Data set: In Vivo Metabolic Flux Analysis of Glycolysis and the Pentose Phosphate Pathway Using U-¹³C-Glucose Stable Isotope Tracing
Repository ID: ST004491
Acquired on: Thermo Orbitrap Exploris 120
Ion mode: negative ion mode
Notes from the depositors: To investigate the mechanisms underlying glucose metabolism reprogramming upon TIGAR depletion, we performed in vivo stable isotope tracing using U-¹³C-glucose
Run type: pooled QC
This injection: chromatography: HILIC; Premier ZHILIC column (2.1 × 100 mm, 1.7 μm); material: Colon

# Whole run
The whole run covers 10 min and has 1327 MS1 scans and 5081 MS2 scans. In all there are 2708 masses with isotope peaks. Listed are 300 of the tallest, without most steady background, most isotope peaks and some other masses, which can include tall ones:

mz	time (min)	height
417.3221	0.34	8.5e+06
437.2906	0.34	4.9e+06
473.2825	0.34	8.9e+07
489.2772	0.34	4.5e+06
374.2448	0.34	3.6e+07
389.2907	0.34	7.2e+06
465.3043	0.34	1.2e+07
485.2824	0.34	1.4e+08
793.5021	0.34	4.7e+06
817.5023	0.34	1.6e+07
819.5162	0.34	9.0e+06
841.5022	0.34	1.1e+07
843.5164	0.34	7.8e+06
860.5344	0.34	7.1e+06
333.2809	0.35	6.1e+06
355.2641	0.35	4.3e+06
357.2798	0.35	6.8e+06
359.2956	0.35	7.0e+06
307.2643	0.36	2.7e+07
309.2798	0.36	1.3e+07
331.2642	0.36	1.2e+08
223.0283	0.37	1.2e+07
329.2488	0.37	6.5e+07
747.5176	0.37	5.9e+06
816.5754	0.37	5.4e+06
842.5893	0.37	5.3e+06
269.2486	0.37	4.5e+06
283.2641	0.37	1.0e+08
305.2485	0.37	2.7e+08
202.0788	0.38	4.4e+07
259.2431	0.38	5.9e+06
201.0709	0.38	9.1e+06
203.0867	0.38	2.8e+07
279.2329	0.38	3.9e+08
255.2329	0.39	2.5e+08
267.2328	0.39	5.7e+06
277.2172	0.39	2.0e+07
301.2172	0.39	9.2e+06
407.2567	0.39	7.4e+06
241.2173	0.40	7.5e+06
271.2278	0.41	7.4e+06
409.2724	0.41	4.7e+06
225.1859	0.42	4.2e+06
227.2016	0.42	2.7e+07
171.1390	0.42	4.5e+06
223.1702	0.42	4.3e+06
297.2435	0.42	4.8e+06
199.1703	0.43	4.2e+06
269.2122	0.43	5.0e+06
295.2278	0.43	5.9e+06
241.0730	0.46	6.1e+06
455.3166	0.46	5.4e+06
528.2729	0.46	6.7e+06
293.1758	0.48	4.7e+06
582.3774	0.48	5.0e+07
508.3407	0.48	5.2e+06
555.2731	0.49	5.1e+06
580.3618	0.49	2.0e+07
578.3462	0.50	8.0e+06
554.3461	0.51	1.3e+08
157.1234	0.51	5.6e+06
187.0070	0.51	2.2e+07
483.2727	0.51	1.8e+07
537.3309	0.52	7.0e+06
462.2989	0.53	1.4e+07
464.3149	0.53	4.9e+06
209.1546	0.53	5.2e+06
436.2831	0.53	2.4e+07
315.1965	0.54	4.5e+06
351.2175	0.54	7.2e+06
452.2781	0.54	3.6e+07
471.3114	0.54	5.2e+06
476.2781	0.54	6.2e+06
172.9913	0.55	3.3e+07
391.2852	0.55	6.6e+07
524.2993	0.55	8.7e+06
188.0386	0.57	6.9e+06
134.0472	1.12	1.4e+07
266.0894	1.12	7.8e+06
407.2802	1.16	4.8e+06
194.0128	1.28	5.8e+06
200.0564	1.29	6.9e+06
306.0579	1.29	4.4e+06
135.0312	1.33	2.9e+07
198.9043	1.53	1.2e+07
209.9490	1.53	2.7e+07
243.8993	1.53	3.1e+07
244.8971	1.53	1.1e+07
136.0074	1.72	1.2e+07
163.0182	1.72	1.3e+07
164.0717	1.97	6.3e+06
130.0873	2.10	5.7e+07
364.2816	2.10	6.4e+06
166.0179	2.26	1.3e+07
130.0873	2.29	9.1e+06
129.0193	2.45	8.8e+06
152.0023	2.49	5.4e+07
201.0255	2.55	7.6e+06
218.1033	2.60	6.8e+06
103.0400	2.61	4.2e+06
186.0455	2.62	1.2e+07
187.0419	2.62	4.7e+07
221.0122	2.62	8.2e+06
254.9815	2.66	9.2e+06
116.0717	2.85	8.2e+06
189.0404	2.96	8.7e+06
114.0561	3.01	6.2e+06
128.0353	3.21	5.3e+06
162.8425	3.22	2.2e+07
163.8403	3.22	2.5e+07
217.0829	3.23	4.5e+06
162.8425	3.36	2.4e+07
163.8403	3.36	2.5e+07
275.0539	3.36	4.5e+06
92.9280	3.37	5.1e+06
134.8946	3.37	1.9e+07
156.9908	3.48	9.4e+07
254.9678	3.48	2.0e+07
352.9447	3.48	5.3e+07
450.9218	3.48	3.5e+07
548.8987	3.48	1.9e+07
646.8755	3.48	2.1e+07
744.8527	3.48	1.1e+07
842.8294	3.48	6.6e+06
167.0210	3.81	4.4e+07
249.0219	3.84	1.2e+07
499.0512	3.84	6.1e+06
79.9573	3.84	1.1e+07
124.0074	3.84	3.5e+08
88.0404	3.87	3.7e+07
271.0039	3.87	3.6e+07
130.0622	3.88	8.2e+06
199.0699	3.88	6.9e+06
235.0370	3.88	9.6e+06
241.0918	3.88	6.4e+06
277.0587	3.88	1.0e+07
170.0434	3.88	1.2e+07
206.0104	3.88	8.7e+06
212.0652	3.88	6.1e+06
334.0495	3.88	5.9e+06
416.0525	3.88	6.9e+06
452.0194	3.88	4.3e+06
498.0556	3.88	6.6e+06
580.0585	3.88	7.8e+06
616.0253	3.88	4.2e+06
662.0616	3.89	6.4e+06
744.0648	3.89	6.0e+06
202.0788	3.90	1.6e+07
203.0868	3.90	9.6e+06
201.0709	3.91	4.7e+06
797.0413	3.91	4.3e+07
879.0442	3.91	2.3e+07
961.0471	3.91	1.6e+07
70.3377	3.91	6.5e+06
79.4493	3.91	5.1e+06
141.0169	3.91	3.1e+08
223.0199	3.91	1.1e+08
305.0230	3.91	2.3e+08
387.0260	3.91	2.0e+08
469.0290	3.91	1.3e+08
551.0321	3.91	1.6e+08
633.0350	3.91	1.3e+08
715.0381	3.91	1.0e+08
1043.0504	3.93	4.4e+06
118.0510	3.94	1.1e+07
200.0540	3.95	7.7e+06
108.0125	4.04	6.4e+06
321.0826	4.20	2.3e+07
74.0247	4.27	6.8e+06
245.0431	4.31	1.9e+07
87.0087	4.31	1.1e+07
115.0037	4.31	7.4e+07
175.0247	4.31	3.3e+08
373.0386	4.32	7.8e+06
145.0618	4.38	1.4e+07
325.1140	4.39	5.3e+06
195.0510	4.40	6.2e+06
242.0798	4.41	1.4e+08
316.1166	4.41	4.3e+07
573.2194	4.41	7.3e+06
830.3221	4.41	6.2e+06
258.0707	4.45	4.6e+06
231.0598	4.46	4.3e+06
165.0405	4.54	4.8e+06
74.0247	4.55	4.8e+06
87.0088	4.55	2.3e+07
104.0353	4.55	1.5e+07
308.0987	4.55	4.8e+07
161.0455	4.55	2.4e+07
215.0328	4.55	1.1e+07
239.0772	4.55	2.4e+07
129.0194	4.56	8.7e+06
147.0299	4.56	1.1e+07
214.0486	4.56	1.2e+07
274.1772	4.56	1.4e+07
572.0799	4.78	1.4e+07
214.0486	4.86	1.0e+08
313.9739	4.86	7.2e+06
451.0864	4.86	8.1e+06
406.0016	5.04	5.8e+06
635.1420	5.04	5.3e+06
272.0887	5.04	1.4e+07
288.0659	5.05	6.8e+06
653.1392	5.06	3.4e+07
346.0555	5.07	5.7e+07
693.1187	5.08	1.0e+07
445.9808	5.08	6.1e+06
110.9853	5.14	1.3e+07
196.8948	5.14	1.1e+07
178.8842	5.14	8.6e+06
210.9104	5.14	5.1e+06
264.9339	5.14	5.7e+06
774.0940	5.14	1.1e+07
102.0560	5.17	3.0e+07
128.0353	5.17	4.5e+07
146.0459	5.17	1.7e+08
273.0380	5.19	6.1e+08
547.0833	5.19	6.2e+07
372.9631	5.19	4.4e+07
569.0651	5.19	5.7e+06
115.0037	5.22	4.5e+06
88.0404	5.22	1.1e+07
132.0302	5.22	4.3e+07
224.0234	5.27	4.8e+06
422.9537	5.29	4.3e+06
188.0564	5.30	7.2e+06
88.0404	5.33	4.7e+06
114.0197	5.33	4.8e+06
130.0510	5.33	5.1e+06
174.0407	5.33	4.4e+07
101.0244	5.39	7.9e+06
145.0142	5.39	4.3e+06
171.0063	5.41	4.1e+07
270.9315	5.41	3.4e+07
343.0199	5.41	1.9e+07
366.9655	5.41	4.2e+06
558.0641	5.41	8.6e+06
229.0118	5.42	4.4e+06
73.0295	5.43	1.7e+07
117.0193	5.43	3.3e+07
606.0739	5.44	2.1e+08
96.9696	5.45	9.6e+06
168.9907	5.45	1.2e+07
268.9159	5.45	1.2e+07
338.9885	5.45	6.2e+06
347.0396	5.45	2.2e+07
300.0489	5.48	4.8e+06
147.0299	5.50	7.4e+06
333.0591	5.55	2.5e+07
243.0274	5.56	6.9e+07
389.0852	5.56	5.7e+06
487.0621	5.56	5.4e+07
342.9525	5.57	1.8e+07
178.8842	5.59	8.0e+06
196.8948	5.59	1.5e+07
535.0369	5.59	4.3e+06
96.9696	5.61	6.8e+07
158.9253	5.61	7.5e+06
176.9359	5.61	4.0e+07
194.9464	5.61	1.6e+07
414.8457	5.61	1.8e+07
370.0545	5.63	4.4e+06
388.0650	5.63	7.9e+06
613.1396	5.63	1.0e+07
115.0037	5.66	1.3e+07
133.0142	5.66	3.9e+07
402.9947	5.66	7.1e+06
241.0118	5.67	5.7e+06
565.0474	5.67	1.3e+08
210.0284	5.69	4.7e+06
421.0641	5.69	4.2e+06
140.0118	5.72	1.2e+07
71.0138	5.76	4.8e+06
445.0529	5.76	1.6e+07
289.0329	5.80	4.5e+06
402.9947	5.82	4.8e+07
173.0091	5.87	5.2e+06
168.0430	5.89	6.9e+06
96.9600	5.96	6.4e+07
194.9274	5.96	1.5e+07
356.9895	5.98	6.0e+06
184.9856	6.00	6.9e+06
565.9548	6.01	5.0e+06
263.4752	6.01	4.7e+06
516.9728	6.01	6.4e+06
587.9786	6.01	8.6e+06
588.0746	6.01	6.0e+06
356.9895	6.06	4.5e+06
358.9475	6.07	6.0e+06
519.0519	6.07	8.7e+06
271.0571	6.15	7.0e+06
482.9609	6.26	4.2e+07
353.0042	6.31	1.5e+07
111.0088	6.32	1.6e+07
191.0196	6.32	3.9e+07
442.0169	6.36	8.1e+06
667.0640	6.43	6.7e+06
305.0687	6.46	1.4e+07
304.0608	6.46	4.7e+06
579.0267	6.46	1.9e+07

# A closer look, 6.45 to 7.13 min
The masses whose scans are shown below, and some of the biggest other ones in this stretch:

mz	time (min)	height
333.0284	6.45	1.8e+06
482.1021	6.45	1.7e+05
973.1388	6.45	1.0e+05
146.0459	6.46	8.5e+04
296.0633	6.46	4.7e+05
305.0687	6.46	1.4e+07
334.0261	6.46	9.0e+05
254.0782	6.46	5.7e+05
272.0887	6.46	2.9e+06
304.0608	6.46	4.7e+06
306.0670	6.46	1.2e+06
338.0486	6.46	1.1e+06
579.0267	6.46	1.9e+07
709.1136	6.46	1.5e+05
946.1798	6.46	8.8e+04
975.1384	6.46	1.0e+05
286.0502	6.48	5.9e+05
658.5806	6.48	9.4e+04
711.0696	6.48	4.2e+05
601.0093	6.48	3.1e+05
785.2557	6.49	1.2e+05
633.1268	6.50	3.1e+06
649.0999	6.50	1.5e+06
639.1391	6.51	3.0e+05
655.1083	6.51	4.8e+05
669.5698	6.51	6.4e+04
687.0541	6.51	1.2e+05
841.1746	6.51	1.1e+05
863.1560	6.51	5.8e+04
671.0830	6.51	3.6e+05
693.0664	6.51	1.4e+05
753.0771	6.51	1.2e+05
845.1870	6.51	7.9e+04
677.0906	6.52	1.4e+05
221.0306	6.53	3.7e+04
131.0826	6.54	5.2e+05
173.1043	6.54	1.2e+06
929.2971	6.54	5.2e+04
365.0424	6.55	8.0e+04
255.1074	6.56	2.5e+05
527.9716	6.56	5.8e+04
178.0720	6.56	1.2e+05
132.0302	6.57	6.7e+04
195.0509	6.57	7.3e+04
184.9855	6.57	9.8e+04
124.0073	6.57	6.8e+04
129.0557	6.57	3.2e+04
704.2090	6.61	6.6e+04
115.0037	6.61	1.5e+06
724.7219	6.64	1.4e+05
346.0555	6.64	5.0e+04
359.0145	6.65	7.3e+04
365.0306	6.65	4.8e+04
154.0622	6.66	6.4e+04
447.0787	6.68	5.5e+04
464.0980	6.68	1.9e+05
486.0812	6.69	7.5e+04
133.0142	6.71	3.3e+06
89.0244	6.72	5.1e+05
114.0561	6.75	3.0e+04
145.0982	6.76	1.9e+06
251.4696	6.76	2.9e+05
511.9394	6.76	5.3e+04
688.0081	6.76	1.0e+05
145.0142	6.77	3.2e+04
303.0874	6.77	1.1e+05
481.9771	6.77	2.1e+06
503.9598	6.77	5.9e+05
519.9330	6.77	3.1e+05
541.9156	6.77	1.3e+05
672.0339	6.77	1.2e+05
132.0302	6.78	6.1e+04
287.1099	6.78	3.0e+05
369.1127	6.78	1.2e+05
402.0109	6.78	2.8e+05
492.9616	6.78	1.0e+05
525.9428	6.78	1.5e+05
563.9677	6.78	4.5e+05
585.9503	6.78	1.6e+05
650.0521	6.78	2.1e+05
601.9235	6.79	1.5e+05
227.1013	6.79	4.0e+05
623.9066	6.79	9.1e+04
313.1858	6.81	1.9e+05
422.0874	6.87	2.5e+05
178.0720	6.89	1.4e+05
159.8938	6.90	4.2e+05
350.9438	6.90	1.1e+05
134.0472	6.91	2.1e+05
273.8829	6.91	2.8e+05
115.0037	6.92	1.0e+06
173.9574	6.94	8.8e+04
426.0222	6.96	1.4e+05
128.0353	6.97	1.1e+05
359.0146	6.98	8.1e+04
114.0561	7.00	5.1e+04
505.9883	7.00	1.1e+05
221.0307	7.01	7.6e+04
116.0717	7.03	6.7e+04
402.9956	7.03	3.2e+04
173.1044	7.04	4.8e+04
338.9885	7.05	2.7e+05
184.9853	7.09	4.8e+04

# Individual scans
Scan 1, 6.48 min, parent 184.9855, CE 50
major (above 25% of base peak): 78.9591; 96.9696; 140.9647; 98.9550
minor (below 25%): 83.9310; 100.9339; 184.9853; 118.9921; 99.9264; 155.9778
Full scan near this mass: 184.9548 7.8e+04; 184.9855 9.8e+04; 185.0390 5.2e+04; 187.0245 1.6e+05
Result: Likely formula C3H7O7P ([M-H]-, ion C3H6O7P-).
Peak assignments:
- m/z 78.9591 O3P-
- m/z 96.9696 H2O4P-
- m/z 184.9853 precursor

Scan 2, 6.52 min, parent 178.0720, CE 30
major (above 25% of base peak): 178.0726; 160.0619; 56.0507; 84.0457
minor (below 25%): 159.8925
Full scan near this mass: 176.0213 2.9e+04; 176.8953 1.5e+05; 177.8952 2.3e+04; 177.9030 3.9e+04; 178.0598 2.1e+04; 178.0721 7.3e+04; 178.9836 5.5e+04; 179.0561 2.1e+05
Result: The ion is C6H12NO5-.
Chance of each structure for C6H13NO5 [M-H]-:
- Tricine, O=C(O)CNC(CO)(CO)CO (0.29)
- 2-(2,3-dihydroxypropylamino)-3-hydroxypropanoic acid, O=C(O)C(CO)NCC(O)CO (0.03)
- not listed (0.68)
Peak assignments:
- m/z 56.0507 C3H6N-
- m/z 84.0457 C4H6NO-
- m/z 160.0619 C6H10NO4-
- m/z 178.0726 precursor

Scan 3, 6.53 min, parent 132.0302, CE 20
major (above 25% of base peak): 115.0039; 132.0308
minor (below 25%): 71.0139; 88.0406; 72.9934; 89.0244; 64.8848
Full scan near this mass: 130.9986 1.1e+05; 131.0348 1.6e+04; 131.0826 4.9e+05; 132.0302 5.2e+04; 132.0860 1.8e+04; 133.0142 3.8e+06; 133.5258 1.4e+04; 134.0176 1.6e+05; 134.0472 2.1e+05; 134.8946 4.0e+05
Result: Aspartic acid, NC(CC(=O)O)C(=O)O; C4H7NO4, [M-H]-. No standard was run.
Chance of each structure for C4H7NO4 [M-H]-:
- Aspartic acid, NC(CC(=O)O)C(=O)O (0.95)
- not listed (0.05)
Peak assignments:
- m/z 71.0139 C3H3O2-
- m/z 72.9934 C2HO3-
- m/z 88.0406 C3H6NO2-
- m/z 115.0039 C4H3O4-
- m/z 132.0308 precursor

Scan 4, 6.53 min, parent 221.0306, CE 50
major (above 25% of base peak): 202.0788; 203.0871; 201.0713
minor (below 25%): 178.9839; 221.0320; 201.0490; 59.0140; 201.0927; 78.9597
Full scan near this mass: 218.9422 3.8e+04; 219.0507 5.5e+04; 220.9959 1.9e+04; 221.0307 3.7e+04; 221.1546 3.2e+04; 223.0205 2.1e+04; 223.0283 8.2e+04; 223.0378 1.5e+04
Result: Best ion formula, uncertain: C7H9O8-. Another ion of the same compound would help confirm this. Some main peaks are unassigned, so the spectrum may be mixed. The spectrum may be mixed.

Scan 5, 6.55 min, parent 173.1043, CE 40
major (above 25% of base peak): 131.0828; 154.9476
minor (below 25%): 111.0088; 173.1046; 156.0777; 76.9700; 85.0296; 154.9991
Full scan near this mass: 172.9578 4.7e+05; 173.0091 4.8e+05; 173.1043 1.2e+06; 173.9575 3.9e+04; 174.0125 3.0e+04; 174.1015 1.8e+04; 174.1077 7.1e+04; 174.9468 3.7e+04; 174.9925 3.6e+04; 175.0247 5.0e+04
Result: [M-H]- of C6H14N4O2, probably Arginine, NC(N)=NCCCC(N)C(=O)O.
Chance of each structure for C6H14N4O2 [M-H]-:
- Arginine, NC(N)=NCCCC(N)C(=O)O (0.85)
- not listed (0.15)
Peak assignments:
- m/z 131.0828 C5H11N2O2-
- m/z 173.1046 precursor

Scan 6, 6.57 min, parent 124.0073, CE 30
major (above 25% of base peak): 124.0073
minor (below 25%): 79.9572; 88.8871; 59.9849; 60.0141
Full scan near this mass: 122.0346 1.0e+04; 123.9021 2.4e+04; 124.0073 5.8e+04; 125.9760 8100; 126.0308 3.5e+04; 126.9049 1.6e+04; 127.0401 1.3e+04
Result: Likely formula C2H7NO3S ([M-H]-, ion C2H6NO3S-).
Chance of each structure for C2H7NO3S [M-H]-:
- Taurine, NCCS(=O)(=O)O (0.48)
- N-hydroxyethanesulfonimidic acid, CCS(=O)(O)=NO (0.04)
- dimethylsulfamic acid, CN(C)S(=O)(=O)O (0.03)
- not listed (0.45)

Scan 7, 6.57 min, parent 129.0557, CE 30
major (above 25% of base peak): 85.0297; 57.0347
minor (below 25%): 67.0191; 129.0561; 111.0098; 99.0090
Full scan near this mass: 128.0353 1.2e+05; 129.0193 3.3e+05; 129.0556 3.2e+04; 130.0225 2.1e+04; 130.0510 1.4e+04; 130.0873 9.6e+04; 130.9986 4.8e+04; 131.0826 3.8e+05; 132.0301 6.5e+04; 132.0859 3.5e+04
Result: The ion is C6H9O3-.
Peak assignments:
- m/z 57.0347 C3H5O-
- m/z 67.0191 C4H3O-
- m/z 85.0297 C4H5O2-
- m/z 99.0090 C4H3O3-
- m/z 129.0561 precursor

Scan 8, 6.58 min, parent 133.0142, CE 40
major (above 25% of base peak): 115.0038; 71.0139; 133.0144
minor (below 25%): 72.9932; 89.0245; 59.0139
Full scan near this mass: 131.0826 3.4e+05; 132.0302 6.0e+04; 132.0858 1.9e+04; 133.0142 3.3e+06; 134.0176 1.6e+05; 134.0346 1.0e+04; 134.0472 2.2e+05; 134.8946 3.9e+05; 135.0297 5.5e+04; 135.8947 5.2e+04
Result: The ion is C4H5O5-.
Peak assignments:
- m/z 71.0139 C3H3O2-
- m/z 72.9932 C2HO3-
- m/z 89.0245 C3H5O3-
- m/z 115.0038 C4H3O4-
- m/z 133.0144 precursor

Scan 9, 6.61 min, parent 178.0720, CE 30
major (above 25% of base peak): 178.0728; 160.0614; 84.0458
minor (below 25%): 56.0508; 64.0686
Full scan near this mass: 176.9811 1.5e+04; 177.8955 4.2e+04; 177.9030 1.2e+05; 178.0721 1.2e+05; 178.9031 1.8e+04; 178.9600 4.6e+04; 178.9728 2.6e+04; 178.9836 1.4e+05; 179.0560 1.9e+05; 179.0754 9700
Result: The ion is C6H12NO5-.
Chance of each structure for C6H13NO5 [M-H]-:
- Tricine, O=C(O)CNC(CO)(CO)CO (0.29)
- 2-(2,3-dihydroxypropylamino)-3-hydroxypropanoic acid, O=C(O)C(CO)NCC(O)CO (0.03)
- not listed (0.68)
Peak assignments:
- m/z 56.0508 C3H6N-
- m/z 84.0458 C4H6NO-
- m/z 160.0614 C6H10NO4-
- m/z 178.0728 precursor

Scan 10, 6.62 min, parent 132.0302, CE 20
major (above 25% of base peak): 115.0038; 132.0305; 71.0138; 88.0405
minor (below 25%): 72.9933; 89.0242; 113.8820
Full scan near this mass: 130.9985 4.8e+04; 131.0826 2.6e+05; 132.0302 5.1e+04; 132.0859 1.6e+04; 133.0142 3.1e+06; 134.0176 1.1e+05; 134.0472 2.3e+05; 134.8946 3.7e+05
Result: Aspartic acid, NC(CC(=O)O)C(=O)O; C4H7NO4, [M-H]-. No standard was run.
Chance of each structure for C4H7NO4 [M-H]-:
- Aspartic acid, NC(CC(=O)O)C(=O)O (0.95)
- not listed (0.05)
Peak assignments:
- m/z 71.0138 C3H3O2-
- m/z 72.9933 C2HO3-
- m/z 88.0405 C3H6NO2-
- m/z 89.0242 C3H5O3-
- m/z 115.0038 C4H3O4-
- m/z 132.0305 precursor

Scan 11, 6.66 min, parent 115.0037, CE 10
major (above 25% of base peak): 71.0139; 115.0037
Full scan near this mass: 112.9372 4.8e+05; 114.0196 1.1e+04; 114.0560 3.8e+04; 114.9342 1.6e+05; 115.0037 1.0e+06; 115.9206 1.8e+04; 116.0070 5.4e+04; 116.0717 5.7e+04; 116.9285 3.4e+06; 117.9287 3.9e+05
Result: Likely formula C4H4O4 ([M-H]-, ion C4H3O4-).
Chance of each structure for C4H4O4 [M-H]-:
- Fumaric acid, O=C(O)C=CC(=O)O (0.47)
- 2-methyl-3-oxooxirane-2-carboxylic acid, CC1(C(=O)O)OC1=O (0.05)
- 3-hydroxy-4-oxobut-2-enoic acid, O=CC(O)=CC(=O)O (0.05)
- not listed (0.43)
Peak assignments:
- m/z 71.0139 C3H3O2-
- m/z 115.0037 precursor

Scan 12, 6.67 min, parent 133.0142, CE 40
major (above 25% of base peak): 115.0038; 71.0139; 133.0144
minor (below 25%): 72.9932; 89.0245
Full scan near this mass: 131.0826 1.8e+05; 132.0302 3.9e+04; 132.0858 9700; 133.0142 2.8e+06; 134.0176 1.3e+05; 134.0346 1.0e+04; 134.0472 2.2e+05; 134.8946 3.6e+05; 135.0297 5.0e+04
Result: The ion is C4H5O5-. Class: Hydroxy acids and derivatives.
Peak assignments:
- m/z 71.0139 C3H3O2-
- m/z 72.9932 C2HO3-
- m/z 89.0245 C3H5O3-
- m/z 115.0038 C4H3O4-
- m/z 133.0144 precursor

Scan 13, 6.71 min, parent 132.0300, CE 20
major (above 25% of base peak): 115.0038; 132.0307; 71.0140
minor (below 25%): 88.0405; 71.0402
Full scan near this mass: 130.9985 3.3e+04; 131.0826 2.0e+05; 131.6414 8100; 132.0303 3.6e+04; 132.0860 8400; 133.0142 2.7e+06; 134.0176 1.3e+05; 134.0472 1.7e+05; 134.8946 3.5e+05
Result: Aspartic acid, NC(CC(=O)O)C(=O)O; C4H7NO4, [M-H]-. No standard was run. Class: Carboxylic acids and derivatives.
Chance of each structure for C4H7NO4 [M-H]-:
- Aspartic acid, NC(CC(=O)O)C(=O)O (0.94)
- not listed (0.06)
Peak assignments:
- m/z 71.0140 C3H3O2-
- m/z 88.0405 C3H6NO2-
- m/z 115.0038 C4H3O4-
- m/z 132.0307 precursor

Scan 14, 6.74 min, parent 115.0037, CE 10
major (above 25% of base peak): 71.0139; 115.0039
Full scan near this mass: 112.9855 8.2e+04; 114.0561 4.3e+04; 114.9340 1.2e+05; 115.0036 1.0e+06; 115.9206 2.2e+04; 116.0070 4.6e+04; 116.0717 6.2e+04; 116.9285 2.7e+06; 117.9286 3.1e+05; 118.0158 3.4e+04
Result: Likely formula C4H4O4 ([M-H]-, ion C4H3O4-).
Chance of each structure for C4H4O4 [M-H]-:
- Fumaric acid, O=C(O)C=CC(=O)O (0.41)
- 2-methyl-3-oxooxirane-2-carboxylic acid, CC1(C(=O)O)OC1=O (0.05)
- 3-hydroxy-4-oxobut-2-enoic acid, O=CC(O)=CC(=O)O (0.05)
- not listed (0.49)
Peak assignments:
- m/z 71.0139 C3H3O2-
- m/z 115.0039 precursor

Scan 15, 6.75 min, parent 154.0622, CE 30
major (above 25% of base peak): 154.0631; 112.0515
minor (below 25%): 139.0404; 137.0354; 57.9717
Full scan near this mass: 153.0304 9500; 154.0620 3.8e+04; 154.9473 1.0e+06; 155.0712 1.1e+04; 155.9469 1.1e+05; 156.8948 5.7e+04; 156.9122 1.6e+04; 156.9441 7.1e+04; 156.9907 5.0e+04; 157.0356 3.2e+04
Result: The ion is C6H8N3O2-.
Peak assignments:
- m/z 112.0515 C4H6N3O-
- m/z 137.0354 C6H5N2O2-
- m/z 154.0631 precursor

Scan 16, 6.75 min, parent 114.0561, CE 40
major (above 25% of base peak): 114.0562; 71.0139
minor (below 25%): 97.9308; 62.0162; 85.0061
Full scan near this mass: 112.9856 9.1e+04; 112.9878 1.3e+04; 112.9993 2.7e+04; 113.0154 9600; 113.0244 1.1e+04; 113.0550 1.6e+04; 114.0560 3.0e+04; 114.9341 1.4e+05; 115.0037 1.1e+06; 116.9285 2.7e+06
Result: The ion is C5H8NO2-.
Peak assignments:
- m/z 71.0139 C3H3O2-
- m/z 114.0562 precursor

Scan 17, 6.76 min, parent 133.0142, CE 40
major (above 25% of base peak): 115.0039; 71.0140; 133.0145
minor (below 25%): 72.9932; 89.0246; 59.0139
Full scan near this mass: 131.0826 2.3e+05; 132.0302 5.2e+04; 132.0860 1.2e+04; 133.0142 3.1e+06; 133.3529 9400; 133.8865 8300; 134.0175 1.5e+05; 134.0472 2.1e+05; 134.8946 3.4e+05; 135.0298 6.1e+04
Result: The ion is C4H5O5-.
Peak assignments:
- m/z 71.0140 C3H3O2-
- m/z 72.9932 C2HO3-
- m/z 89.0246 C3H5O3-
- m/z 115.0039 C4H3O4-
- m/z 133.0145 precursor

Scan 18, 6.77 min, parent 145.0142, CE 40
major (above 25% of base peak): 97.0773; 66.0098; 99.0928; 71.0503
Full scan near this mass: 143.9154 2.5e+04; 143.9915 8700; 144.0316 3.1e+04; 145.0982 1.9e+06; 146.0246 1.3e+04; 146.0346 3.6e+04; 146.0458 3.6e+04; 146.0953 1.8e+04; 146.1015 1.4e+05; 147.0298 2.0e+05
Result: Best ion formula, uncertain: C5H5O5-. The spectrum may be mixed.

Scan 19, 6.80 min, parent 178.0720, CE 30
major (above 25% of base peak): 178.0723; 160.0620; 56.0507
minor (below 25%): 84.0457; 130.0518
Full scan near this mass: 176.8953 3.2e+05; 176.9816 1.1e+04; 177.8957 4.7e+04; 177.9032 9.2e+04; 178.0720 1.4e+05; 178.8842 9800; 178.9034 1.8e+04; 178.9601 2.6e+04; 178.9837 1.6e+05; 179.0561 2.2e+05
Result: The ion is C6H12NO5-.
Chance of each structure for C6H13NO5 [M-H]-:
- Tricine, O=C(O)CNC(CO)(CO)CO (0.29)
- 2-(2,3-dihydroxypropylamino)-3-hydroxypropanoic acid, O=C(O)C(CO)NCC(O)CO (0.03)
- not listed (0.68)
Peak assignments:
- m/z 56.0507 C3H6N-
- m/z 84.0457 C4H6NO-
- m/z 130.0518 C5H8NO3-
- m/z 160.0620 C6H10NO4-
- m/z 178.0723 precursor

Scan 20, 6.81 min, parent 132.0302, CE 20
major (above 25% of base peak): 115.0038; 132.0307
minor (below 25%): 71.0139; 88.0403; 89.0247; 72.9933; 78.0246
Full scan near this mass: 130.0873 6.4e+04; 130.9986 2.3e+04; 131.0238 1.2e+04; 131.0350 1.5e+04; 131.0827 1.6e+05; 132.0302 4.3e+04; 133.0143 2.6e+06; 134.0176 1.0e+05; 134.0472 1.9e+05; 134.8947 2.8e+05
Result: Aspartic acid, NC(CC(=O)O)C(=O)O; C4H7NO4, [M-H]-. No standard was run.
Chance of each structure for C4H7NO4 [M-H]-:
- Aspartic acid, NC(CC(=O)O)C(=O)O (0.95)
- not listed (0.05)
Peak assignments:
- m/z 71.0139 C3H3O2-
- m/z 72.9933 C2HO3-
- m/z 88.0403 C3H6NO2-
- m/z 89.0247 C3H5O3-
- m/z 115.0038 C4H3O4-
- m/z 132.0307 precursor

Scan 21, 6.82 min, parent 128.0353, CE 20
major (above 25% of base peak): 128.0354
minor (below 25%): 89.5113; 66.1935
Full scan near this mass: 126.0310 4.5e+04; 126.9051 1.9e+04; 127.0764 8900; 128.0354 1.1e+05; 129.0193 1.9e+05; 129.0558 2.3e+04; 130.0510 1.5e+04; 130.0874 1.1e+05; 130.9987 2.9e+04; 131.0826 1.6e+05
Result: The ion is C5H6NO3-. Another ion of the same compound would help confirm this.

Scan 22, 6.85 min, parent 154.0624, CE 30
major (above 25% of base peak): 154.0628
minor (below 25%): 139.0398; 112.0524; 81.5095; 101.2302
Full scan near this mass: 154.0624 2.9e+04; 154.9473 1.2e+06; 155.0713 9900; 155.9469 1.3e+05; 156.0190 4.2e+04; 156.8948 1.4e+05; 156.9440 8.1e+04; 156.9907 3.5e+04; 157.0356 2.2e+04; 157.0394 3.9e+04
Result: The ion is C6H8N3O2-.

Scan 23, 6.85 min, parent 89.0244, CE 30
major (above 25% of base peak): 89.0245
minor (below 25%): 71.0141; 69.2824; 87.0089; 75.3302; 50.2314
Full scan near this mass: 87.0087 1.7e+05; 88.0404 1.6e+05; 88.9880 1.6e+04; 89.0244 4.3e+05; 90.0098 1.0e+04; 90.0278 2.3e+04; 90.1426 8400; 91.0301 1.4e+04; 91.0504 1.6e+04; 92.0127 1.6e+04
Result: The ion is C3H5O3-. A better scan would help confirm this.

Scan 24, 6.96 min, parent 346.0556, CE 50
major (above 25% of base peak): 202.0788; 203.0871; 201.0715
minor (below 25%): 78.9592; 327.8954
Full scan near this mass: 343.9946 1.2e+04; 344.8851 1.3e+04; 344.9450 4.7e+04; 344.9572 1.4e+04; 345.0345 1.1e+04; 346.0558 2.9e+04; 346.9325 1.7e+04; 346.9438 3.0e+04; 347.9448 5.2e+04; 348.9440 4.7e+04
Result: Best ion formula, uncertain: C10H13N5O7P-. Some main peaks are unassigned, so the spectrum may be mixed.

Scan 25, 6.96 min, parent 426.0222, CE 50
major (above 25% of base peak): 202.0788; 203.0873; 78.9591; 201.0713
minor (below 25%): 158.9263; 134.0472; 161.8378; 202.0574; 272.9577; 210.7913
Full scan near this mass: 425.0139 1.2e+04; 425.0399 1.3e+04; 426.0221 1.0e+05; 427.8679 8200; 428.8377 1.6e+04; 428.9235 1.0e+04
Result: Low-mass fragments fit 134.0472 C5H4N5-. Candidate ion formulas, none certain: C17H18BrClN3O3-, score 0.27.

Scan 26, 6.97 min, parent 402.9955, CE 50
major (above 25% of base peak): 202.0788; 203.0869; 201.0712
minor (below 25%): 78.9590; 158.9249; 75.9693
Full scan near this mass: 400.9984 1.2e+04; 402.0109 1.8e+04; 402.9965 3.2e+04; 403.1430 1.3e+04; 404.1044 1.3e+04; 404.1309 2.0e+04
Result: The ion is C9H13N2O12P2-. A better scan would help confirm this. Some main peaks are unassigned, so the spectrum may be mixed.

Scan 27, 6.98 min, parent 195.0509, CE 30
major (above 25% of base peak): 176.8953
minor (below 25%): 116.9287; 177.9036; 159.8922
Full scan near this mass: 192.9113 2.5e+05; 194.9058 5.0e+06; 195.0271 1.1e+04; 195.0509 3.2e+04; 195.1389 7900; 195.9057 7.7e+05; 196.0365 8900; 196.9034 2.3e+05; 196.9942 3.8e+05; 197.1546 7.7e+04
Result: Best ion formula, uncertain: C6H11O7-. The spectrum may be mixed.

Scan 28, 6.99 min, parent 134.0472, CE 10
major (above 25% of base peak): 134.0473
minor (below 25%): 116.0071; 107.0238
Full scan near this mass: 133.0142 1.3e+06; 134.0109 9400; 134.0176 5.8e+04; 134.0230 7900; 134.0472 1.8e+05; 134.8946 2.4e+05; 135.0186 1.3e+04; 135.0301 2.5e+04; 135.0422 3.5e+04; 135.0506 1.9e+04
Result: Best ion formula, uncertain: C5H4N5-.

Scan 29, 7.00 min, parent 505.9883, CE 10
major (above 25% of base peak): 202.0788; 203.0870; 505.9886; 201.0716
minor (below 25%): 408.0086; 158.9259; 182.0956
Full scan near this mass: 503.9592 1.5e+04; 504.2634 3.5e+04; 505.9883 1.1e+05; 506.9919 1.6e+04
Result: Probably not a sample metabolite as such: copper adduct ion, CuC13H18N3O12Cl-.

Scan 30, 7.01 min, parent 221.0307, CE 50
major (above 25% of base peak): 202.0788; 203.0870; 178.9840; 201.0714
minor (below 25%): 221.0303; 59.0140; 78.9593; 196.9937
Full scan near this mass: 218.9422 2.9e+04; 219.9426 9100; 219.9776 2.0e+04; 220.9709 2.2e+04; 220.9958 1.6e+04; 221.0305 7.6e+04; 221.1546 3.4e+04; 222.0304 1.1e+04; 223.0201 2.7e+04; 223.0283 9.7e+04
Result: Best ion formula, uncertain: C7H9O8-. Another ion of the same compound would help confirm this. Some main peaks are unassigned, so the spectrum may be mixed.

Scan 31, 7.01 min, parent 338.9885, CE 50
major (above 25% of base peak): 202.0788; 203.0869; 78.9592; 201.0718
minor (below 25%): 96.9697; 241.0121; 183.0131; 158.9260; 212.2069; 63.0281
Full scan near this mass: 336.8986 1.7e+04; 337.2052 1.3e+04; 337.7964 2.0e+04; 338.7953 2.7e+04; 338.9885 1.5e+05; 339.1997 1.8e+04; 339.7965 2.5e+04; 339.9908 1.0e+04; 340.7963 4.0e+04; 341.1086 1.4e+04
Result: Best ion formula, uncertain: C6H13O12P2-. Some main peaks are unassigned, so the spectrum may be mixed.

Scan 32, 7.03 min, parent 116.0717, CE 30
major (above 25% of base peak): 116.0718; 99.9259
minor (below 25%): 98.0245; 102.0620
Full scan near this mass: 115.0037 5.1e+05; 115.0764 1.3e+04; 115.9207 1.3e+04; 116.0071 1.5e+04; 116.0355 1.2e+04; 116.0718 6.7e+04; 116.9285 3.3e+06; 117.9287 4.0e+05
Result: Best ion formula, uncertain: C5H10NO2-.

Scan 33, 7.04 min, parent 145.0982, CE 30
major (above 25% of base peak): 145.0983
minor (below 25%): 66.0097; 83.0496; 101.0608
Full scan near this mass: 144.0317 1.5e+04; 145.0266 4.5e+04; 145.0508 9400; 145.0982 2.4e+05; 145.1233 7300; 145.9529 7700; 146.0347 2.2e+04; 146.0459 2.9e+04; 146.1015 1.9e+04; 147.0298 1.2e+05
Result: Best ion formula, uncertain: C6H13N2O2-.
Peak assignments:
- m/z 83.0496 C5H7O-
- m/z 101.0608 C5H9O2-
- m/z 145.0983 precursor

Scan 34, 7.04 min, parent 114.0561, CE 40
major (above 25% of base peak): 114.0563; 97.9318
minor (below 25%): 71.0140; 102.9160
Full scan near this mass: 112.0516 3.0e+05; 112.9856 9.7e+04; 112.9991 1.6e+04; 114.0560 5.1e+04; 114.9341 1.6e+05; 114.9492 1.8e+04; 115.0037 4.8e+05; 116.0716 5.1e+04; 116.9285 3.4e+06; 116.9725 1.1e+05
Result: Best ion formula, uncertain: C5H8NO2-.

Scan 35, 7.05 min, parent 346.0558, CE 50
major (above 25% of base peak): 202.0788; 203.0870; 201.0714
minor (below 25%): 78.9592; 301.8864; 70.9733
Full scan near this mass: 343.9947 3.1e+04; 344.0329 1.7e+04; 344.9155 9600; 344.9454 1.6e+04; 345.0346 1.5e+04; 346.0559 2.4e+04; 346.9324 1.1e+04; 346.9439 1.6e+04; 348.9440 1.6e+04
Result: Best ion formula, uncertain: C10H13N5O7P-. Some main peaks are unassigned, so the spectrum may be mixed.

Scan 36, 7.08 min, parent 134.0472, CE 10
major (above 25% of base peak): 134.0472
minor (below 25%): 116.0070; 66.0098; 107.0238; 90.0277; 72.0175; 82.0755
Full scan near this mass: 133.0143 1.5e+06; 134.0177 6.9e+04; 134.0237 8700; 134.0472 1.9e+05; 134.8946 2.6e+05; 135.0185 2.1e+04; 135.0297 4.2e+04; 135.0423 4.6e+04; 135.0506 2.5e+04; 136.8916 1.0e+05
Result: The ion is C5H4N5-.

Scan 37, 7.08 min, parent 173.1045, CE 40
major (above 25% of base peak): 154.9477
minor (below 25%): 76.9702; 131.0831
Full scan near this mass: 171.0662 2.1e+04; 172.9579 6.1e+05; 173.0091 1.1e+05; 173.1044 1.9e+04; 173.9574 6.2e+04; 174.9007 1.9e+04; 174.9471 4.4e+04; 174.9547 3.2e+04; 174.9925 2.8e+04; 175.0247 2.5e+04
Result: The ion is C6H13N4O2-. A better scan would help confirm this. Some main peaks are unassigned, so the spectrum may be mixed. The spectrum may be mixed.

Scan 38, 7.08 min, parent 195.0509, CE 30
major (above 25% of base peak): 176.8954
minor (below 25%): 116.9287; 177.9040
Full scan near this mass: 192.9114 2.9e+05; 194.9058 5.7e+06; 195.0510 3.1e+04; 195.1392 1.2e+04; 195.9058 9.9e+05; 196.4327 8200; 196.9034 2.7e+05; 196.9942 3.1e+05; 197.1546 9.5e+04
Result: Best ion formula, uncertain: C6H11O7-. The spectrum may be mixed.

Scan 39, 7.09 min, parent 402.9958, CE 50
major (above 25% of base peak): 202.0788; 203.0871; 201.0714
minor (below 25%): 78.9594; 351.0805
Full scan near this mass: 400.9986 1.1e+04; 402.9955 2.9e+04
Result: The ion is C9H13N2O12P2-. A better scan would help confirm this. Some main peaks are unassigned, so the spectrum may be mixed.

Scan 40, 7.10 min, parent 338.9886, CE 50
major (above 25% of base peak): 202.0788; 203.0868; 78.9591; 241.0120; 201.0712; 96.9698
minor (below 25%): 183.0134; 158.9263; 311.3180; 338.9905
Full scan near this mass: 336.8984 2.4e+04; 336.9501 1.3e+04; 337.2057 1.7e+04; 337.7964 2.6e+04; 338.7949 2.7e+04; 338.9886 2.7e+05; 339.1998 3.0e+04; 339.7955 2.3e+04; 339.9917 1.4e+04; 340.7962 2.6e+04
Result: Best ion formula, uncertain: C6H13O12P2-. Some main peaks are unassigned, so the spectrum may be mixed.

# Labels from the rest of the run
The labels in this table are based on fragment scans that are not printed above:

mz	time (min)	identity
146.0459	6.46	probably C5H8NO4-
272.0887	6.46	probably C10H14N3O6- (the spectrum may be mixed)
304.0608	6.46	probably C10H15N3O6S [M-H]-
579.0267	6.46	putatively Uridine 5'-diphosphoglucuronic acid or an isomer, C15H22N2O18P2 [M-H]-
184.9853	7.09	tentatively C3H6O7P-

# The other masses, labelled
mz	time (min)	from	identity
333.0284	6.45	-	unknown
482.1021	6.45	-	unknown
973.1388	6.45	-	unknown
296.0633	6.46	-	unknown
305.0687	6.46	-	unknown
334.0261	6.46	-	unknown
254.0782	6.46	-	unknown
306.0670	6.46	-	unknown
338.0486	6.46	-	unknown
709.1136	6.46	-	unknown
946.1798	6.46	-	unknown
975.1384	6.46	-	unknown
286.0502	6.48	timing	probably [M-H-H2O]- of the molecule that gives 304.0608 (C10H15N3O6S)
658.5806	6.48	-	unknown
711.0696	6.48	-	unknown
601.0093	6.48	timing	probably [M+Na-2H]- of the molecule that gives 579.0267 (putatively Uridine 5'-diphosphoglucuronic acid or an isomer)
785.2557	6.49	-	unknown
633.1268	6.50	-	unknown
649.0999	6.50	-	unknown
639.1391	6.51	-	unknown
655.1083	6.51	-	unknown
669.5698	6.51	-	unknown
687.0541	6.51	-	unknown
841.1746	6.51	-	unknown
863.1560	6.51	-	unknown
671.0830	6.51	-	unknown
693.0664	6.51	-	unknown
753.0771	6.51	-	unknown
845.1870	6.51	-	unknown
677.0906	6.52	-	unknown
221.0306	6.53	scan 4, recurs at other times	tentatively C7H9O8- (the spectrum may be mixed) (perhaps background, or a peak's tail)
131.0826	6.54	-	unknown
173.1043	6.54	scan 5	likely Arginine, C6H14N4O2 [M-H]-
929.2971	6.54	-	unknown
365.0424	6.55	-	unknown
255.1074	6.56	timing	probably [M-H+CH3COONa]- of the molecule that gives 173.1043 (likely Arginine)
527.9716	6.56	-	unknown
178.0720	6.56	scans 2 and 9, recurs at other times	C6H12NO5- (perhaps background, or a peak's tail)
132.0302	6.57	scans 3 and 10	Aspartic acid, C4H7NO4 [M-H]-
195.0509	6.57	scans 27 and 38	tentatively C6H11O7- (the spectrum may be mixed)
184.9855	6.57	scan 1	probably C3H7O7P [M-H]-
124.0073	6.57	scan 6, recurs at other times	probably C2H7NO3S [M-H]- (perhaps background, or a peak's tail)
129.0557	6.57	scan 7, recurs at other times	C6H9O3- (perhaps background, or a peak's tail)
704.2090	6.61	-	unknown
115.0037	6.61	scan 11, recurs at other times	probably C4H4O4 [M-H]- (perhaps background, or a peak's tail)
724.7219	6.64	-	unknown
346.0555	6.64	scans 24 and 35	tentatively C10H13N5O7P- (the spectrum may be mixed)
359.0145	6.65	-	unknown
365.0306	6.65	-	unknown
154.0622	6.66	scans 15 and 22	C6H8N3O2-
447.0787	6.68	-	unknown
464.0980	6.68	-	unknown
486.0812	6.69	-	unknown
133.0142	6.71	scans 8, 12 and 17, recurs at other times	C4H5O5- (perhaps background, or a peak's tail)
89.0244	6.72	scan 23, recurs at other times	probably C3H5O3- (perhaps background, or a peak's tail)
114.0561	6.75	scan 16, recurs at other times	C5H8NO2- (perhaps background, or a peak's tail)
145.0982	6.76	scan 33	tentatively C6H13N2O2-
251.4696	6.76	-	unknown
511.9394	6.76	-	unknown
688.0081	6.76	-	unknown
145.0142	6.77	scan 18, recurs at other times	tentatively C5H5O5- (the spectrum may be mixed) (perhaps background, or a peak's tail)
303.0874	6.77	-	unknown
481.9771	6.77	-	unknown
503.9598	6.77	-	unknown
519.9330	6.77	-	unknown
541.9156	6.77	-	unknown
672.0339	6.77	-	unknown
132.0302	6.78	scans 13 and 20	Aspartic acid, C4H7NO4 [M-H]-
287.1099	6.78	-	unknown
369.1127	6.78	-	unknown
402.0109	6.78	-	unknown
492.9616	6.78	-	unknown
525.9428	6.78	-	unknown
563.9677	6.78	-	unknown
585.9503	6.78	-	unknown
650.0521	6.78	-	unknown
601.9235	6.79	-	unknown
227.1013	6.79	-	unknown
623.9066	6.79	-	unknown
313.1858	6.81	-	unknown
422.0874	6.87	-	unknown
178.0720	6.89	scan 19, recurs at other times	C6H12NO5- (perhaps background, or a peak's tail)
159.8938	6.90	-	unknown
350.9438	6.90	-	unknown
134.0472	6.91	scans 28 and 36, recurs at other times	tentatively C5H4N5- (perhaps background, or a peak's tail)
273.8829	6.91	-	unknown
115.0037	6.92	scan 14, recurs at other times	probably C4H4O4 [M-H]- (perhaps background, or a peak's tail)
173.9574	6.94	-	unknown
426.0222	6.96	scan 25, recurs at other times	unknown (perhaps background, or a peak's tail)
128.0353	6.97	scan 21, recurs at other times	probably C5H6NO3- (perhaps background, or a peak's tail)
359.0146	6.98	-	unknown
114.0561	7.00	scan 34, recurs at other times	tentatively C5H8NO2- (perhaps background, or a peak's tail)
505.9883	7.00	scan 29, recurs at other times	probably a copper adduct ion (perhaps background, or a peak's tail)
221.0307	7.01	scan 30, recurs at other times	tentatively C7H9O8- (the spectrum may be mixed) (perhaps background, or a peak's tail)
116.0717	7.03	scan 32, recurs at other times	tentatively C5H10NO2- (perhaps background, or a peak's tail)
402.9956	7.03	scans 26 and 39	probably C9H13N2O12P2- (the spectrum may be mixed)
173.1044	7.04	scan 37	probably C6H13N4O2- (the spectrum may be mixed)
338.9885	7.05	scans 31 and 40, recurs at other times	tentatively C6H13O12P2- (the spectrum may be mixed) (perhaps background, or a peak's tail)

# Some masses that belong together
- At 6.46 min, 2 masses probably come from one molecule, putatively Uridine 5'-diphosphoglucuronic acid or an isomer (C15H22N2O18P2): 579.0267 [M-H]- and 601.0093 [M+Na-2H]-.
- At 6.46 min, 2 masses probably come from one molecule, C10H15N3O6S: 304.0608 [M-H]- and 286.0502 [M-H-H2O]-.
- At 6.54 min, 2 masses probably come from one molecule, likely Arginine (C6H14N4O2): 173.1043 [M-H]- and 255.1074 [M-H+CH3COONa]-.